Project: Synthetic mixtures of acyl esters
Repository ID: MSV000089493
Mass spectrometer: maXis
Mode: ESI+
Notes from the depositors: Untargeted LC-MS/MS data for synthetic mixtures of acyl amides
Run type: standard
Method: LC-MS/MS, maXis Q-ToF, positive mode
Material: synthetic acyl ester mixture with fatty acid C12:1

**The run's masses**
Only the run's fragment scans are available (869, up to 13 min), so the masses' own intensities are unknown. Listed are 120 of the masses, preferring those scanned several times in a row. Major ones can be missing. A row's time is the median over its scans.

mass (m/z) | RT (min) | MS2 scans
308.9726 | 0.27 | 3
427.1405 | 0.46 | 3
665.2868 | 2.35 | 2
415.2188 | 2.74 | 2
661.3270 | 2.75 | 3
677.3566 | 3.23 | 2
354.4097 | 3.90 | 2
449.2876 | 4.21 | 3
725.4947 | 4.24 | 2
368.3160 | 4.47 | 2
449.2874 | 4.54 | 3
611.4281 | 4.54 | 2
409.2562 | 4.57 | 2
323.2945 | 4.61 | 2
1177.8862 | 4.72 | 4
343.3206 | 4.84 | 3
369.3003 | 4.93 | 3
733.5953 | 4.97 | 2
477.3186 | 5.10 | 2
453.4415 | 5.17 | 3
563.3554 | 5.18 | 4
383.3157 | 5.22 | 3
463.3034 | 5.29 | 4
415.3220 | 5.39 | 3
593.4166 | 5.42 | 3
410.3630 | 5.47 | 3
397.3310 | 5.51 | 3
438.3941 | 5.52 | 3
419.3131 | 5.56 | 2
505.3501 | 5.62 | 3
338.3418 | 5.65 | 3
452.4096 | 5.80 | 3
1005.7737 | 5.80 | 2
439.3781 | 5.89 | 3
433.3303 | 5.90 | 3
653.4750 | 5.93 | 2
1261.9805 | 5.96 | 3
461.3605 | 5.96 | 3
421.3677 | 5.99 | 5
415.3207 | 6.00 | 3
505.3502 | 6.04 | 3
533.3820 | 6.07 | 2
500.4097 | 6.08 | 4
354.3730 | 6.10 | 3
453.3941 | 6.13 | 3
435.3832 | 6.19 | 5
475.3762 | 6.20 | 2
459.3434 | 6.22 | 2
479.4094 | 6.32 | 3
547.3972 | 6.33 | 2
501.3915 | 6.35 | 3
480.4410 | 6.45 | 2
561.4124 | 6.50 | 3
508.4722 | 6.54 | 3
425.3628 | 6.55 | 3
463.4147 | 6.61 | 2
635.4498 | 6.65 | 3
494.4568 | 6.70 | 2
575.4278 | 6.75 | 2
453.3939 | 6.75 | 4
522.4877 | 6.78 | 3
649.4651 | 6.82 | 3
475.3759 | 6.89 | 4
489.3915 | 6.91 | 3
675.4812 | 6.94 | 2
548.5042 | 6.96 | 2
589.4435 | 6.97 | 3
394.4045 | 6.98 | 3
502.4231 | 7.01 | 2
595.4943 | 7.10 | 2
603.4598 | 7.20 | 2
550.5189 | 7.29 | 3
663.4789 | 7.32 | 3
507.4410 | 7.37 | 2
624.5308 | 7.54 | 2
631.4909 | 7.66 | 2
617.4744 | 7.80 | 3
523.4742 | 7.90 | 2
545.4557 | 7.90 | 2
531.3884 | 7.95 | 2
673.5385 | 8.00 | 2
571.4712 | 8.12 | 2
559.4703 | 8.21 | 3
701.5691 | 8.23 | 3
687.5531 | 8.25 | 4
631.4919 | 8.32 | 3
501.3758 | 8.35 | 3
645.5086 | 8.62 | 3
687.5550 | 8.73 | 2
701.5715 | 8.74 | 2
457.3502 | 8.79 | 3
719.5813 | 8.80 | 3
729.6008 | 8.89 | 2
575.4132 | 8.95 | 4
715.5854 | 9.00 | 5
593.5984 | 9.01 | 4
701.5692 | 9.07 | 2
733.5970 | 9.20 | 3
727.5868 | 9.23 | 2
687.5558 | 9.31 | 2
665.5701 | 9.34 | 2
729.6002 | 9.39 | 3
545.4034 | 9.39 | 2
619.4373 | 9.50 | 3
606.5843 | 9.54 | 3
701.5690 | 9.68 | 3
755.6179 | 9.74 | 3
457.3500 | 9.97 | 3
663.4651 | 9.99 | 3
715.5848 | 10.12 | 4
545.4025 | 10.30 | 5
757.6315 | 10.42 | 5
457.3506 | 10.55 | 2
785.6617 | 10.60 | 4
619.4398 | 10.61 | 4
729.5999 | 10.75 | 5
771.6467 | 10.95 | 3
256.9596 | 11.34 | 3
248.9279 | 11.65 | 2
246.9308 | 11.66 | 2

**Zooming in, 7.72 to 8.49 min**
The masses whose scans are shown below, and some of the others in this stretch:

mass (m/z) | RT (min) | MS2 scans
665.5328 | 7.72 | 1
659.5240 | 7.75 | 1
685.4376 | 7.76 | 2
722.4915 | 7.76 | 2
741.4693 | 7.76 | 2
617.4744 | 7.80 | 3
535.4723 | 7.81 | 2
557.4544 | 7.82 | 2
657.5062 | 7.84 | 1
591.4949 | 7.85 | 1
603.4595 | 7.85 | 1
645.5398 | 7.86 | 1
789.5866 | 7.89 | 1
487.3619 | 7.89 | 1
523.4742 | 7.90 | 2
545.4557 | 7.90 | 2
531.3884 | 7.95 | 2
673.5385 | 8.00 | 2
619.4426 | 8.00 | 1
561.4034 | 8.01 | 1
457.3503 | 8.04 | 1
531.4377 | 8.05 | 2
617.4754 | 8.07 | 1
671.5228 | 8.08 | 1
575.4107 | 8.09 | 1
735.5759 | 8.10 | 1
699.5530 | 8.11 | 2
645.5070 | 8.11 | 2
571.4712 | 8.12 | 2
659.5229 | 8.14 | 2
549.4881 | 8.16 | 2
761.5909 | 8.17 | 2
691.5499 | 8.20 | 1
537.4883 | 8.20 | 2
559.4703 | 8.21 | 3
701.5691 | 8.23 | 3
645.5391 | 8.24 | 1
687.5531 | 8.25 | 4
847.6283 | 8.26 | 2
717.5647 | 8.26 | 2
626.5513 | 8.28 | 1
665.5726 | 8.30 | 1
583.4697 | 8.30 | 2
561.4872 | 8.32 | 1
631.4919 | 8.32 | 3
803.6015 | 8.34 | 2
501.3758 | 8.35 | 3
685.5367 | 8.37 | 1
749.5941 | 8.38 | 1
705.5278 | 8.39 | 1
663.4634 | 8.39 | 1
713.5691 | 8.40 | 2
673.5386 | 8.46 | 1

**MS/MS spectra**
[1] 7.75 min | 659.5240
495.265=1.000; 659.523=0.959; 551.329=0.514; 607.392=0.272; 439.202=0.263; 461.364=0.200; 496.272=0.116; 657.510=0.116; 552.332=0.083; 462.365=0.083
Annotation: Tentative composition C39H72NaO6+. A better scan would help confirm this. Much of the strong signal is not assigned to this ion.

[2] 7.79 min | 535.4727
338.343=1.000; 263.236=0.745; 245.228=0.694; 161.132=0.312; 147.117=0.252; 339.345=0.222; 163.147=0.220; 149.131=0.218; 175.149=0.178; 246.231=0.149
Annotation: By mass alone: 163.147 C12H19+, 161.132 C12H17+, 149.131 C11H17+, 147.117 C11H15+. Formula: undetermined. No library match.

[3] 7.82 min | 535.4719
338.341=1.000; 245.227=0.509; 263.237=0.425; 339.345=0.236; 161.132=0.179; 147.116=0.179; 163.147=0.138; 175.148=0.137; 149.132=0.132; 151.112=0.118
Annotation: Ion formula C34H63O4+; adduct and structure open.

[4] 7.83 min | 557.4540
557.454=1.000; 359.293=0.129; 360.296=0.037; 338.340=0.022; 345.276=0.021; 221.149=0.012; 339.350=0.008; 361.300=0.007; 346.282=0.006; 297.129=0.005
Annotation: C34H62NaO4+; most likely C34H62O4 as [M+Na]+. No structure assigned. Estimated probability 0.93. Class: Fatty Acyls. Another ion of the same compound would help confirm this.
Peak formulas, by exact mass: m/z 221.149 C12H22NaO2+; m/z 345.276 C21H38NaO2+; m/z 359.293 C24H39O2+; m/z 557.454 C34H62NaO4+ (precursor)

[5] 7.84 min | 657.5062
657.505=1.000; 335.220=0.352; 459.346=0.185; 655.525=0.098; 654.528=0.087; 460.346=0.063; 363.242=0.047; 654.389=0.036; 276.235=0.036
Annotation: Tentative composition C39H70NaO6+.
Peak formulas, by exact mass: m/z 335.220 C20H31O4+; m/z 459.346 C29H47O4+; m/z 657.505 C39H70NaO6+ (precursor)

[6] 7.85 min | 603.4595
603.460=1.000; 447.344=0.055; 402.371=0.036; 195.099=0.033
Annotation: Ion formula C35H64NaO6+; adduct and structure open. Another ion of the same compound would help confirm this. Estimated probability 0.94.
Peak formulas, by exact mass: m/z 195.099 C9H16NaO3+; m/z 603.460 C35H64NaO6+ (precursor)

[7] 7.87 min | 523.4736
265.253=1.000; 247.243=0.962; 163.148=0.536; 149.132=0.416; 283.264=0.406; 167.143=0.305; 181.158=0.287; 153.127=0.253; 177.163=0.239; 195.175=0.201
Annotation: Tentative composition C33H63O4+.

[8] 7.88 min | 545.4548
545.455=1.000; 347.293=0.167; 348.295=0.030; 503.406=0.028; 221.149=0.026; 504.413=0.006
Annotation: Tentative composition C33H62NaO4+. A better scan would help confirm this. Estimated probability 0.74.
Peak formulas, by exact mass: m/z 347.293 C23H39O2+; m/z 503.406 C30H56NaO4+ (loss of C3H6); m/z 545.455 C33H62NaO4+ (precursor)

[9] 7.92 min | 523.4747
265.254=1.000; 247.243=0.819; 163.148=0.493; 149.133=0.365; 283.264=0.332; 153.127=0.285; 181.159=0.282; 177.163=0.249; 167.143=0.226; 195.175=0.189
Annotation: Tentative composition C33H63O4+. A better scan would help confirm this.

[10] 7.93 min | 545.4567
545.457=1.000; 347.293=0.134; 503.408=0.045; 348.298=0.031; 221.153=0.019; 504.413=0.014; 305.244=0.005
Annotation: Precursor loses C3H6 to 503.408. Tentative formulas, best first: C35H61O4+, score 0.53. Top candidate: [M+H]+ of C35H60O4. Assuming C35H61O4+: fragment formulas: 503.408 C32H55O4+, 347.293 C23H39O2+, 221.153 C14H21O2+. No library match.

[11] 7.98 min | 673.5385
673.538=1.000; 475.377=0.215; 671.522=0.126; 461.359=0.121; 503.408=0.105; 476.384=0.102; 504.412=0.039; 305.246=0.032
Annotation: Tentative formulas, best first: C42H73O6+, score 0.41. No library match.

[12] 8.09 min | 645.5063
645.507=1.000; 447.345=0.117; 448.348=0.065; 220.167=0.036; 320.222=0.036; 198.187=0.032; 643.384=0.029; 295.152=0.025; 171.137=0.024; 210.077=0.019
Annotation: Tentative composition C40H69O6+. A better scan would help confirm this.

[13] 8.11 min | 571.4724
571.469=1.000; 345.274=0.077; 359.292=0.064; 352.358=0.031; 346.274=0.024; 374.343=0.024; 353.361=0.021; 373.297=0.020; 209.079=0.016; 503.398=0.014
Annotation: Tentative composition C35H64NaO4+. Another ion of the same compound would help confirm this.

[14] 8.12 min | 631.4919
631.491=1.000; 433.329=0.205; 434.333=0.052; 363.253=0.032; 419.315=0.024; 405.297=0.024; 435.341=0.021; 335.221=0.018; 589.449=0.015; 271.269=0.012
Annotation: Tentative composition C39H67O6+. Estimated probability 0.75.
Peak formulas, by exact mass: m/z 335.221 C20H31O4+; m/z 363.253 C22H35O4+; m/z 405.297 C25H41O4+; m/z 419.315 C26H43O4+; m/z 433.329 C27H45O4+; m/z 631.491 C39H67O6+ (precursor)

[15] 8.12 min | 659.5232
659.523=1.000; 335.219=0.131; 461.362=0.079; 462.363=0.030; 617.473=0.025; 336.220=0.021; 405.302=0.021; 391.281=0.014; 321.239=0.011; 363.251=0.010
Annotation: Tentative composition C39H72NaO6+. A better scan would help confirm this. Estimated probability 0.75.
Peak formulas, by exact mass: m/z 321.239 C18H34NaO3+; m/z 335.219 C18H32NaO4+; m/z 363.251 C22H35O4+; m/z 391.281 C22H40NaO4+; m/z 461.362 C29H49O4+; m/z 617.473 C36H66NaO6+ (loss of C3H6); m/z 659.523 C39H72NaO6+ (precursor)

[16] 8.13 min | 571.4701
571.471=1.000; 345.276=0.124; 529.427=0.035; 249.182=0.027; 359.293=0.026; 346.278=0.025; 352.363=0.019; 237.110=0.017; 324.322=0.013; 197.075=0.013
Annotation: C35H64NaO4+; most likely C35H64O4 as [M+Na]+. No structure assigned. Estimated probability 0.90. Class: Fatty Acyls. Another ion of the same compound would help confirm this.
Peak formulas, by exact mass: m/z 249.182 C14H26NaO2+; m/z 359.293 C24H39O2+; m/z 571.471 C35H64NaO4+ (precursor)

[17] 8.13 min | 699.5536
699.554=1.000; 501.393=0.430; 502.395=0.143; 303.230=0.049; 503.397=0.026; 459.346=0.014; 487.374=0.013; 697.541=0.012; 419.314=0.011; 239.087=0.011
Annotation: Tentative composition C42H76NaO6+.
Peak formulas, by exact mass: m/z 303.230 C20H31O2+; m/z 501.393 C32H53O4+; m/z 699.554 C42H76NaO6+ (precursor)

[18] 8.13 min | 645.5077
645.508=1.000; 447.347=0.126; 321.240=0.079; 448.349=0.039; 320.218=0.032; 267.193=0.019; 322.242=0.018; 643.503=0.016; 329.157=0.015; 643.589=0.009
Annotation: Tentative composition C40H69O6+. Estimated probability 0.71.
Peak formulas, by exact mass: m/z 321.240 C20H33O3+; m/z 447.347 C28H47O4+; m/z 645.508 C40H69O6+ (precursor)

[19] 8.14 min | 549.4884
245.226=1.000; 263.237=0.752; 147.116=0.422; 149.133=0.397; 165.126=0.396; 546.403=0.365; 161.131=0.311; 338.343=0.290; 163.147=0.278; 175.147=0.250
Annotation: Appears at about the same time as scan 16, and together they fit one molecule, C35H64O4, as [M+Na]+ there and [M+H]+ here. Without that clue: By mass alone: 163.147 C12H19+, 161.131 C12H17+, 147.116 C11H15+. Formula: undetermined. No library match.

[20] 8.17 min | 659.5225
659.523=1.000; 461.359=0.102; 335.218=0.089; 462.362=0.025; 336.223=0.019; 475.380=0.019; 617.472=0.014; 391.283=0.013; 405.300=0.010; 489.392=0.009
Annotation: Tentative composition C39H72NaO6+. A better scan would help confirm this. Estimated probability 0.78.
Peak formulas, by exact mass: m/z 335.218 C18H32NaO4+; m/z 391.283 C24H39O4+; m/z 405.300 C25H41O4+; m/z 489.392 C31H53O4+; m/z 617.472 C36H66NaO6+ (loss of C3H6); m/z 659.523 C39H72NaO6+ (precursor)

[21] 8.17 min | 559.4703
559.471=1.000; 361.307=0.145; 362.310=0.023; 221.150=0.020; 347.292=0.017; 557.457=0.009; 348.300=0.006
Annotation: Tentative composition C34H64NaO4+. A better scan would help confirm this. Estimated probability 0.73.
Peak formulas, by exact mass: m/z 221.150 C12H22NaO2+; m/z 347.292 C23H39O2+; m/z 559.471 C34H64NaO4+ (precursor)
Possible structures for C34H64O4 [M+Na]+ (probability): FAHFA 34:1, CCCCCCC=CCCCCCCCC(=O)OC(CCCCCCCCC)CCCCCCCC(=O)O: 0.05; 12-hydroxy stearic acid-C16:1, CCCCCCC=CCCCCCCCC(=O)OC(CCCCCC)CCCCCCCCCCC(=O)O: 0.05; 13-(9Z-hexadecenoyloxy)-octadecanoate, CCCCCCC=CCCCCCCCC(=O)OC(CCCCC)CCCCCCCCCCCC(=O)O: 0.04; 5-(9Z-hexadecenoyloxy)-octadecanoate, CCCCCCC=CCCCCCCCC(=O)OC(CCCCCCCCCCCCC)CCCC(=O)O: 0.04; 16-[(Z)-octadec-9-enoyl]oxyhexadecanoic acid, CCCCCCCCC=CCCCCCCCC(=O)OCCCCCCCCCCCCCCCC(=O)O: 0.03; not listed: 0.79

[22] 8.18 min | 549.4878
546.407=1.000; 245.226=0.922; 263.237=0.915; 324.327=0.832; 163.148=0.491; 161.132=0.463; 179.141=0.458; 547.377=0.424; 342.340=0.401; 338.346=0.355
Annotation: Comes out with scan 16, and the two masses fit one molecule, C35H64O4, as [M+Na]+ there and [M+H]+ here. Without that clue: By mass alone: 163.148 C12H19+, 161.132 C12H17+. Formula: undetermined. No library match.

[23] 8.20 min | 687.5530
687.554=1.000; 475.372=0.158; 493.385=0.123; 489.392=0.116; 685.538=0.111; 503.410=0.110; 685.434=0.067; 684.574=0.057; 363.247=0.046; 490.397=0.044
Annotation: Tentative composition C41H76NaO6+. A better scan would help confirm this.

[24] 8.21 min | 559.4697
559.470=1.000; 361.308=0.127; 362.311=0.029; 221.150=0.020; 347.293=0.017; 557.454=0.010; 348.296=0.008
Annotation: Tentative composition C34H64NaO4+. A better scan would help confirm this. Estimated probability 0.76.
Peak formulas, by exact mass: m/z 221.150 C12H22NaO2+; m/z 347.293 C23H39O2+; m/z 559.470 C34H64NaO4+ (precursor)
Possible structures for C34H64O4 [M+Na]+ (probability): FAHFA 34:1, CCCCCCC=CCCCCCCCC(=O)OC(CCCCCCCCC)CCCCCCCC(=O)O: 0.06; 12-hydroxy stearic acid-C16:1, CCCCCCC=CCCCCCCCC(=O)OC(CCCCCC)CCCCCCCCCCC(=O)O: 0.05; 13-(9Z-hexadecenoyloxy)-octadecanoate, CCCCCCC=CCCCCCCCC(=O)OC(CCCCC)CCCCCCCCCCCC(=O)O: 0.05; 5-(9Z-hexadecenoyloxy)-octadecanoate, CCCCCCC=CCCCCCCCC(=O)OC(CCCCCCCCCCCCC)CCCC(=O)O: 0.04; 16-[(Z)-octadec-9-enoyl]oxyhexadecanoic acid, CCCCCCCCC=CCCCCCCCC(=O)OCCCCCCCCCCCCCCCC(=O)O: 0.04; not listed: 0.76

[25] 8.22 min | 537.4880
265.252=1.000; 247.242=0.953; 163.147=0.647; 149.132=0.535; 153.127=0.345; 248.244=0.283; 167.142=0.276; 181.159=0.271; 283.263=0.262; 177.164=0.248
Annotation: Ion formula C34H65O4+; adduct and structure open. Estimated probability 1.00. Class: Fatty Acyls.
Peak formulas, by exact mass: m/z 149.132 C11H17+; m/z 153.127 C10H17O+; m/z 163.147 C12H19+; m/z 167.142 C11H19O+; m/z 181.159 C12H21O+; m/z 247.242 C18H31+; m/z 265.252 C18H33O+; m/z 283.263 C18H35O2+

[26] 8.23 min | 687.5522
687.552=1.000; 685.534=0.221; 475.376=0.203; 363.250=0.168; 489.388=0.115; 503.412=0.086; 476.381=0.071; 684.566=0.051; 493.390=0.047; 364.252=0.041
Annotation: Tentative composition C41H76NaO6+. A better scan would help confirm this. Estimated probability 0.70.
Peak formulas, by exact mass: m/z 475.376 C30H51O4+; m/z 489.388 C29H54NaO4+; m/z 687.552 C41H76NaO6+ (precursor)

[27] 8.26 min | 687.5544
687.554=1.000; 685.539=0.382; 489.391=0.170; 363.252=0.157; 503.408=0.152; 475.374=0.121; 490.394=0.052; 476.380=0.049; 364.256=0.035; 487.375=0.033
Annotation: Tentative composition C41H76NaO6+. A better scan would help confirm this. Estimated probability 0.68.
Peak formulas, by exact mass: m/z 363.252 C22H35O4+; m/z 475.374 C28H52NaO4+; m/z 487.375 C29H52NaO4+; m/z 503.408 C32H55O4+; m/z 687.554 C41H76NaO6+ (precursor)

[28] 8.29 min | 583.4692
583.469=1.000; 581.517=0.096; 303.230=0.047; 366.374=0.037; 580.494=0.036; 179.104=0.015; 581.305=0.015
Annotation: Tentative composition C36H64NaO4+. A better scan would help confirm this.

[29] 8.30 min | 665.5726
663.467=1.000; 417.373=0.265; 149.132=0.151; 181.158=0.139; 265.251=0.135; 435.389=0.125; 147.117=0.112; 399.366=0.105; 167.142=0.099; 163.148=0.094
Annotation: Tentative composition C41H77O6+.

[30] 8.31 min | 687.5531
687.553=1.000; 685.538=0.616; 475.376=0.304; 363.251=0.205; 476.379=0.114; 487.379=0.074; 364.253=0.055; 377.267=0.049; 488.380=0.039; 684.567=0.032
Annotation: Tentative composition C41H76NaO6+. A better scan would help confirm this.

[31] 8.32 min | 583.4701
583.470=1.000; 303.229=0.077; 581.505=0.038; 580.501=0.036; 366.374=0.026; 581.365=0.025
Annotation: Tentative composition C36H64NaO4+.

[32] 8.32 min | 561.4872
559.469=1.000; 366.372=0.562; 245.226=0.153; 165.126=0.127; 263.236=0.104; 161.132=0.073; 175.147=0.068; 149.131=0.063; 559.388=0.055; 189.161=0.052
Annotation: Tentative composition C36H65O4+.

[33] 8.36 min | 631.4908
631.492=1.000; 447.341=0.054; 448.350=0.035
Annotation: Tentative composition C37H68NaO6+. Another ion of the same compound would help confirm this.

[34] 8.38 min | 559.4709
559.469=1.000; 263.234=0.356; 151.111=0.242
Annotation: Tentative composition C34H64NaO4+. A better scan would help confirm this. Estimated probability 0.75.
Peak formulas, by exact mass: m/z 151.111 C10H15O+; m/z 263.234 C16H32NaO+; m/z 559.469 C34H64NaO4+ (precursor)
Possible structures for C34H64O4 [M+Na]+ (probability): 13-(9Z-hexadecenoyloxy)-octadecanoate, CCCCCCC=CCCCCCCCC(=O)OC(CCCCC)CCCCCCCCCCCC(=O)O: 0.05; 10-[(Z)-hexadec-9-enoyl]oxyoctadecanoic acid, CCCCCCC=CCCCCCCCC(=O)OC(CCCCCCCC)CCCCCCCCC(=O)O: 0.03; 5-(9Z-hexadecenoyloxy)-octadecanoate, CCCCCCC=CCCCCCCCC(=O)OC(CCCCCCCCCCCCC)CCCC(=O)O: 0.03; 12-hydroxy stearic acid-C16:1, CCCCCCC=CCCCCCCCC(=O)OC(CCCCCC)CCCCCCCCCCC(=O)O: 0.03; not listed: 0.86

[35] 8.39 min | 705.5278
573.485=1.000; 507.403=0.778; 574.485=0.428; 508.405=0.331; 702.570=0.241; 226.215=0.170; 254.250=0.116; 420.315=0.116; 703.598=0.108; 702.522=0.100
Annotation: Tentative composition C40H74NaO8+. A better scan would help confirm this. Estimated probability 0.77.
Peak formulas, by exact mass: m/z 507.403 C31H55O5+

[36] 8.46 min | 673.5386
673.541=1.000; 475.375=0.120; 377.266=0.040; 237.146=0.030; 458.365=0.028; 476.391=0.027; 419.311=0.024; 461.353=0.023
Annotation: Tentative composition C42H73O6+.
Peak formulas, by exact mass: m/z 377.266 C23H37O4+; m/z 475.375 C30H51O4+; m/z 673.541 C42H73O6+ (precursor)

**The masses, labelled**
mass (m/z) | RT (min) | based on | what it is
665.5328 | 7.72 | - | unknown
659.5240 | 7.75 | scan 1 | tentatively C39H72NaO6+ (the spectrum may be mixed)
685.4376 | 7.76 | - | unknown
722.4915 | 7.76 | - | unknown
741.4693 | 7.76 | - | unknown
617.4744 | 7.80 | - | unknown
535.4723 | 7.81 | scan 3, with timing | probably [M+H]+ of the molecule that gives 557.4544 (C34H62O4)
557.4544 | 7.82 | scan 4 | probably C34H62O4 [M+Na]+
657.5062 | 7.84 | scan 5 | tentatively C39H70NaO6+
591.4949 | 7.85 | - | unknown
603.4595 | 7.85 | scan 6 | probably C35H64NaO6+
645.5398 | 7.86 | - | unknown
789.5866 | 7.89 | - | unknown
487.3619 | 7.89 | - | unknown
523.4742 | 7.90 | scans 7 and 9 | tentatively C33H63O4+
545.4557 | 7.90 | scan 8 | tentatively C33H62NaO4+
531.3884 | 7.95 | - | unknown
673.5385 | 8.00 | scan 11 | unknown
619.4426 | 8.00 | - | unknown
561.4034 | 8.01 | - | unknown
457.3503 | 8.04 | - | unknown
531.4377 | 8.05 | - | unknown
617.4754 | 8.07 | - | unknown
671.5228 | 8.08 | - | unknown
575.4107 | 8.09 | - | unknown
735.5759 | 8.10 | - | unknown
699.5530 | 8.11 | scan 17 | tentatively C42H76NaO6+
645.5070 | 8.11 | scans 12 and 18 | tentatively C40H69O6+
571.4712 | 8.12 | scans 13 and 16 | probably C35H64O4 [M+Na]+
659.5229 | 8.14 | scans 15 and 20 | tentatively C39H72NaO6+
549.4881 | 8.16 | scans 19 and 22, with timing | probably [M+H]+ of the molecule that gives 571.4712 (C35H64O4)
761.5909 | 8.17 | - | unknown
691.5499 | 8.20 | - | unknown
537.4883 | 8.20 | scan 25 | C34H65O4+
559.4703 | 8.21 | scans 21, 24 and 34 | tentatively C34H64NaO4+
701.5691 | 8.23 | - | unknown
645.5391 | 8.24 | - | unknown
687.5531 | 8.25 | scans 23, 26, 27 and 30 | tentatively C41H76NaO6+
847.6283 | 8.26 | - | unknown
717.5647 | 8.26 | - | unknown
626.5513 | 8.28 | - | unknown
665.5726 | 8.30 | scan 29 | tentatively C41H77O6+
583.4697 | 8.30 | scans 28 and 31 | tentatively C36H64NaO4+
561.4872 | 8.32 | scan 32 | tentatively C36H65O4+
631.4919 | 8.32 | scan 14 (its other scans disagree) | tentatively C39H67O6+
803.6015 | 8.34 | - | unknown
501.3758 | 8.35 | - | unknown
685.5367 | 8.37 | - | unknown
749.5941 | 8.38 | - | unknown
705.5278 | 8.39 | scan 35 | tentatively C40H74NaO8+
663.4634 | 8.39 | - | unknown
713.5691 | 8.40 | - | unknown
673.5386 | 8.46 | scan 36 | tentatively C42H73O6+

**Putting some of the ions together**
- At 7.82 min, 2 masses probably come from one molecule, C34H62O4: 557.4544 [M+Na]+ and 535.4723 [M+H]+.
- At 8.12 min, 2 masses probably come from one molecule, C35H64O4: 571.4712 [M+Na]+ and 549.4881 [M+H]+.